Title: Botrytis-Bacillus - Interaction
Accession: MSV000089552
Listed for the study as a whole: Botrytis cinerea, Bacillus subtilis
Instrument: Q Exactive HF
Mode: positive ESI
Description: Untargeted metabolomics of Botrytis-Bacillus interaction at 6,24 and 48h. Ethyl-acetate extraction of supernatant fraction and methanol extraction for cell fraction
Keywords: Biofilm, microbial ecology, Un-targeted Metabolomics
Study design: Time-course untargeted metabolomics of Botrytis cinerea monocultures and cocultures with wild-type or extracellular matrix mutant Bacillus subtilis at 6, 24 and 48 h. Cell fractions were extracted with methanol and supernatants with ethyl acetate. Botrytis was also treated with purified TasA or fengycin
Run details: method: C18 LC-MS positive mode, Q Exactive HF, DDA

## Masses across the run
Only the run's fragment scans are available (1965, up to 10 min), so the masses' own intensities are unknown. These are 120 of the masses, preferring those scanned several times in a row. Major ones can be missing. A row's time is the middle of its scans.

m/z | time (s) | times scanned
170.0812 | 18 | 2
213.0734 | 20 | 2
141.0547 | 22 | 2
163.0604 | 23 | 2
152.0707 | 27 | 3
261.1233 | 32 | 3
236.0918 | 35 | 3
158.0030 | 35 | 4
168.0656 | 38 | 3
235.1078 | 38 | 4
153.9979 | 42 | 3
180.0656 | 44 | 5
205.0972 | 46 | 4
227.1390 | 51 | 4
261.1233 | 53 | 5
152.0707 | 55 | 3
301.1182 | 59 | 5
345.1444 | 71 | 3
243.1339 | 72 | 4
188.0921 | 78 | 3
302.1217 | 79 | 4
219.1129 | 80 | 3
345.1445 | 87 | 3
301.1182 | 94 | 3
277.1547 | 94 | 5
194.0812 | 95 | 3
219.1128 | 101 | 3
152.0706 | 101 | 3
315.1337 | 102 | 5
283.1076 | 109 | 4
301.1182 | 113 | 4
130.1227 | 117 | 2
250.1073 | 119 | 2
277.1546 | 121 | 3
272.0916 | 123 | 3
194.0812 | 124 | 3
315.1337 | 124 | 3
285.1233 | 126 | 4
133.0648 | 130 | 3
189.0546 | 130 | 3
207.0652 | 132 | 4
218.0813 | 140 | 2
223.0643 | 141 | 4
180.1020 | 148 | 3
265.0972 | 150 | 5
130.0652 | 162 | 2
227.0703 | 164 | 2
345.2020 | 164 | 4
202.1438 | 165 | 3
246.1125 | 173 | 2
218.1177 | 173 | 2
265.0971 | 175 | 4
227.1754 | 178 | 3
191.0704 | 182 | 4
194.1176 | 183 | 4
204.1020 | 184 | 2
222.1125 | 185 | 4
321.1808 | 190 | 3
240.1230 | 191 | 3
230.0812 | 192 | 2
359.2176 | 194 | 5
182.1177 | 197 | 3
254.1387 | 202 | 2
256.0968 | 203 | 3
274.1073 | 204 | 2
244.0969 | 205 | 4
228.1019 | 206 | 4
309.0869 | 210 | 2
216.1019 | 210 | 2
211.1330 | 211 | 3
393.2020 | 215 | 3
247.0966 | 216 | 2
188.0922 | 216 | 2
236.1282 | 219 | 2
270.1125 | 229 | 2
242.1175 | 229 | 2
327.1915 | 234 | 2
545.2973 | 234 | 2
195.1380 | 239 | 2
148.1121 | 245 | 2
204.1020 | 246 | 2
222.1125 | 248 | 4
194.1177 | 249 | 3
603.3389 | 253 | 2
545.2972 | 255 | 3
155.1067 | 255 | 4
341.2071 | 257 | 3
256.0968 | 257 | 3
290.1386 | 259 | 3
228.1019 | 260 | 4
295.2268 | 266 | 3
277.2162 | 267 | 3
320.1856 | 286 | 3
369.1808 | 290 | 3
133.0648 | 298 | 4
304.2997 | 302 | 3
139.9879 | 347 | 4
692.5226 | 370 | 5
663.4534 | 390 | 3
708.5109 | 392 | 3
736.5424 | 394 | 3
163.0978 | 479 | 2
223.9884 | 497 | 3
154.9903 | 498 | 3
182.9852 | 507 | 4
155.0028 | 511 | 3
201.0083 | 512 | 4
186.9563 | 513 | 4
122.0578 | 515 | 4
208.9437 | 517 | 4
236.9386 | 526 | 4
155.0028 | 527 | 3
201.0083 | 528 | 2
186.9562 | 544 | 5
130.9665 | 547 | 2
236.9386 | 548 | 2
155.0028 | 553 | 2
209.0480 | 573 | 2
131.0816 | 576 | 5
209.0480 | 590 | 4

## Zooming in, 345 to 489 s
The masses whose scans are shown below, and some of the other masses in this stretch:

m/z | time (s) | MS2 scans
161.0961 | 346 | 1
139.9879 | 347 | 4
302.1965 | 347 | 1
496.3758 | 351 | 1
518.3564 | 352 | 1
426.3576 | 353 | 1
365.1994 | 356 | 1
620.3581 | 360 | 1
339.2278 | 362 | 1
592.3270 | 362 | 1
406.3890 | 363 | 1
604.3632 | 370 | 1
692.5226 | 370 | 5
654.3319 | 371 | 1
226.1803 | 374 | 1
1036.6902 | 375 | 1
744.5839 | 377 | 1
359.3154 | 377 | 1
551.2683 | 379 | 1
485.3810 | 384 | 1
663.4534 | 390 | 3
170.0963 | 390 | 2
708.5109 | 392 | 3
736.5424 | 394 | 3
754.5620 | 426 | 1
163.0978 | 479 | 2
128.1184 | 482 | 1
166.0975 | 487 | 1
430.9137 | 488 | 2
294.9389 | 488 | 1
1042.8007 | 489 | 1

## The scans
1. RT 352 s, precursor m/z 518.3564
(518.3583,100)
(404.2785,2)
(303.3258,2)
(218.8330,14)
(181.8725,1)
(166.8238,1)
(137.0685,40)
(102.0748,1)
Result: Ion C27H49N3NaO5+, likely [M+Na]+ of C27H49N3O5; structure open. Class: Carboxylic acids and derivatives. A better scan would help confirm this.
Peak assignments:
  518.3583 C27H49N3NaO5+ (precursor)
  404.2785 C22H39NNaO4+ (C5H10N2O lost)
  137.0685 C5H10N2NaO+

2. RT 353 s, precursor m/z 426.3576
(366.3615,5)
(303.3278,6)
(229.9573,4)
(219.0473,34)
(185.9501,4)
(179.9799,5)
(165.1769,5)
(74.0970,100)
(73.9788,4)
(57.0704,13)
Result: Small ions: 74.0970 C4H12N+, 57.0704 C4H9+.

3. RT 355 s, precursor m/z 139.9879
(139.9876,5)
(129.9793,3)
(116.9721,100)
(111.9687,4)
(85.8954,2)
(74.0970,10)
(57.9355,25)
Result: Reads as inorganic or metal-containing ion.

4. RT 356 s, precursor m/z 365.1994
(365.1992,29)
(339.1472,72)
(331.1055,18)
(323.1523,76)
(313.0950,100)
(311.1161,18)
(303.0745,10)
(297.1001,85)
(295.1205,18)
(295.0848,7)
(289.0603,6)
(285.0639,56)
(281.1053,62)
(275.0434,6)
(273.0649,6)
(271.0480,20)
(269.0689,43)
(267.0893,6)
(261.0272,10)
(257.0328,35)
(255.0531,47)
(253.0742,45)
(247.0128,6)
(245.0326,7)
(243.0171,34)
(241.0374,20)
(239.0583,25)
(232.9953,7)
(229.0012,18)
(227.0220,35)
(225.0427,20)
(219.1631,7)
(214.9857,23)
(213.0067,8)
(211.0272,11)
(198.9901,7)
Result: Likely iron adduct ion: FeC16H37O5+.

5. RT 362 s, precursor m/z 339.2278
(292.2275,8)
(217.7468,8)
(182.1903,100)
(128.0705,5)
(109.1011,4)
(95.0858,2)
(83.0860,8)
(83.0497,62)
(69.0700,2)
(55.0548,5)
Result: Tentative composition C18H31N2O4+.
Peak assignments:
  182.1903 C12H24N+ (C6H7NO4 lost)
  128.0705 C6H10NO2+
  83.0860 C6H11+
  83.0497 C5H7O+
  55.0548 C4H7+

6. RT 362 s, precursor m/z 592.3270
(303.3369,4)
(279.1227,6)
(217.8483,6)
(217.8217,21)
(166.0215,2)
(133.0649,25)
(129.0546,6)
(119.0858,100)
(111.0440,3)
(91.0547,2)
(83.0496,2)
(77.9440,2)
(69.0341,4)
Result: Formula candidates: C35H46NO7+, score 0.73. Assuming C35H46NO7+: fragments: 279.1227 C15H19O5+, 133.0649 C9H9O+, 129.0546 C6H9O3+, 119.0858 C9H11+.

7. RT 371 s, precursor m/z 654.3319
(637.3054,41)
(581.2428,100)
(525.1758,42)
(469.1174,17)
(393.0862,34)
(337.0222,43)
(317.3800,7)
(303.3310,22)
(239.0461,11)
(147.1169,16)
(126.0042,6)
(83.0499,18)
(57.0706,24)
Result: Tentatively CC(C)(C)c1ccc(OP2(=O)OCC3(CO2)COP(=O)(Oc2ccc(C(C)(C)C)cc2C(C)(C)C)OC3)c(C(C)(C)C)c1 (C33H50O8P2, [M+NH4]+). Class: Organic phosphoric acids and derivatives.
Peak assignments:
  637.3054 C33H51O8P2+ (NH3 lost)
  581.2428 C29H43O8P2+ (C4H11N lost)
  469.1174 C21H27O8P2+ (C12H27N lost)
  393.0862 C15H23O8P2+
  147.1169 C11H15+
  83.0499 C5H7O+
  57.0706 C4H9+
Structure candidates for C33H50O8P2 [M+NH4]+, most likely first:
  0.65 CC(C)(C)c1ccc(OP2(=O)OCC3(CO2)COP(=O)(Oc2ccc(C(C)(C)C)cc2C(C)(C)C)OC3)c(C(C)(C)C)c1
  0.35 other

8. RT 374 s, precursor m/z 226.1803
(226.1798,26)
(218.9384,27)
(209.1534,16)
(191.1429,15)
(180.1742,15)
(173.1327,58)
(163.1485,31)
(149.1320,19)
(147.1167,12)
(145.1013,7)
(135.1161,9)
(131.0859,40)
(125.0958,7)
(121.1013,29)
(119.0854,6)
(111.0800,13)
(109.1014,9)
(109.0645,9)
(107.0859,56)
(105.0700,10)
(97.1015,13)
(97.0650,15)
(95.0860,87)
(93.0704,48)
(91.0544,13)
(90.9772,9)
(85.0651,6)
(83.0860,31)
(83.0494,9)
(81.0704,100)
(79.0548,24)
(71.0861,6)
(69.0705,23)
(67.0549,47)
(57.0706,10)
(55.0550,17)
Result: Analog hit: Brassylic acid | O=C(O)CCCCCCCCCCCC(=O)O | [M+H-H2O]+ | delta -0.9840 | +HN -O. That gives C13H24NO2+. The formula is firmer than the structure.
Peak assignments:
  226.1798 C13H24NO2+ (precursor)
  209.1534 C13H21O2+ (NH3 lost)
  191.1429 C13H19O+ (H2O + NH3 lost)
  180.1742 C12H22N+ (CH2O2 lost)
  173.1327 C13H17+ (2 H2O + NH3 lost)
  163.1485 C12H19+ (CH5NO2 lost)
  149.1320 C11H17+ (C2H7NO2 lost)
  147.1167 C11H15+
  145.1013 C11H13+
  135.1161 C10H15+ (C3H9NO2 lost)
  131.0859 C10H11+
  125.0958 C8H13O+ (C5H11NO lost)
  121.1013 C9H13+ (C4H11NO2 lost)
  119.0854 C9H11+
  111.0800 C7H11O+ (C6H13NO lost)
  109.1014 C8H13+ (C5H11NO2 lost)
  107.0859 C8H11+ (C5H13NO2 lost)
  105.0700 C8H9+
  97.1015 C7H13+ (C6H11NO2 lost)
  97.0650 C6H9O+ (C7H15NO lost)
  95.0860 C7H11+ (C6H13NO2 lost)
  93.0704 C7H9+ (C6H15NO2 lost)
  91.0544 C7H7+
  85.0651 C5H9O+ (C8H15NO lost)
  83.0860 C6H11+ (C7H13NO2 lost)
  83.0494 C5H7O+ (C8H17NO lost)
  81.0704 C6H9+ (C7H15NO2 lost)
  79.0548 C6H7+ (C7H17NO2 lost)

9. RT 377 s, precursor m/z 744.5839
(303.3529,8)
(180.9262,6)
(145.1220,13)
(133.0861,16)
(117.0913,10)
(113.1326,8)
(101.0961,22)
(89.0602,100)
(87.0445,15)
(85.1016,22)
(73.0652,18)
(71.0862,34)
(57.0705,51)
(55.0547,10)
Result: Ion C38H82NO12+, likely [M+NH4]+ of C38H78O12; structure open. Class: Organooxygen compounds.
Peak assignments:
  145.1220 C8H17O2+
  133.0861 C6H13O3+
  117.0913 C6H13O2+
  113.1326 C8H17+
  101.0961 C6H13O+
  89.0602 C4H9O2+
  87.0445 C4H7O2+
  85.1016 C6H13+
  73.0652 C4H9O+
  71.0862 C5H11+
  57.0705 C4H9+
  55.0547 C4H7+
Structure candidates for C38H78O12 [M+NH4]+, most likely first:
  0.48 CCCCCCCCCCCCOCCOCCOCCOCCOCCOCCOCCOCCOCCOCCOCCOCCCC
  0.14 CCCCCCCCCCCCCCCCOCCOCCOCCOCCOCCOCCOCCOCCOCCOCCOCCO
  0.38 other

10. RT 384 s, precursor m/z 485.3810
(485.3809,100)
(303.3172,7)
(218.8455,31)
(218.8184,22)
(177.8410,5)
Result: Composition C26H54NaO6+; not identified further. Another ion of the same compound would help confirm this.

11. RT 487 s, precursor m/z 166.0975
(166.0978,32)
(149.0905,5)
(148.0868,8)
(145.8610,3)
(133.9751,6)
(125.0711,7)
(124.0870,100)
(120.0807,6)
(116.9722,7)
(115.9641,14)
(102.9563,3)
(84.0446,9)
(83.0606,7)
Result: Composition C8H12N3O+; not identified further. Class: Organonitrogen compounds.
Peak assignments:
  166.0978 C8H12N3O+ (precursor)
  148.0868 C8H10N3+ (H2O lost)
  125.0711 C6H9N2O+ (C2H3N lost)
  124.0870 C6H10N3+ (C2H2O lost)
  84.0446 C4H6NO+ (C4H6N2 lost)
  83.0606 C4H7N2+ (C4H5NO lost)

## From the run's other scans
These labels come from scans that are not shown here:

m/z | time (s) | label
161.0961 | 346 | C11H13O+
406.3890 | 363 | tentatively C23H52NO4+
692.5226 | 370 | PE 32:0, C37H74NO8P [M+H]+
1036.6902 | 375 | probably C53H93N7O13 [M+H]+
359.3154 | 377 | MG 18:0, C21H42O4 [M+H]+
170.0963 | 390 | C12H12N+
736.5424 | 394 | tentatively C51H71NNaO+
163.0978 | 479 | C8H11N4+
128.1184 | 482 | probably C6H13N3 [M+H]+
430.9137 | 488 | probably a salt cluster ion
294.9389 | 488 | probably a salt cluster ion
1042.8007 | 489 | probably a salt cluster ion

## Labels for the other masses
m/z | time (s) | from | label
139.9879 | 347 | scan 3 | probably an inorganic or metal-containing ion
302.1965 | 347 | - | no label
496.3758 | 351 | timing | probably [M+H]+ of the molecule that gives 518.3564 (C27H49N3O5)
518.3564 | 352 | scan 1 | probably C27H49N3O5 [M+Na]+
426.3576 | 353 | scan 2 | no label
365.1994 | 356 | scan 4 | probably an iron adduct ion
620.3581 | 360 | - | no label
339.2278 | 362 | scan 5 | tentatively C18H31N2O4+
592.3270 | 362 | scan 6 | no label
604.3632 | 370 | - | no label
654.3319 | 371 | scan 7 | tentatively CC(C)(C)c1ccc(OP2(=O)OCC3(CO2)COP(=O)(Oc2ccc(C(C)(C)C)cc2C(C)(C)C)OC3)c(C(C)(C)C)c1, C33H50O8P2 [M+NH4]+, usually a lab contaminant
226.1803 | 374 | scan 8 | C13H24NO2+
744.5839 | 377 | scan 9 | probably C38H78O12 [M+NH4]+
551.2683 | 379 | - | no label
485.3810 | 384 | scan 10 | probably C26H54NaO6+
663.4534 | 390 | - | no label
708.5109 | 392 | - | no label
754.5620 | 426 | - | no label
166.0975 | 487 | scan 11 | C8H12N3O+

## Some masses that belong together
- At 352 s, 2 masses probably come from one molecule, C27H49N3O5: 518.3564 [M+Na]+ and 496.3758 [M+H]+.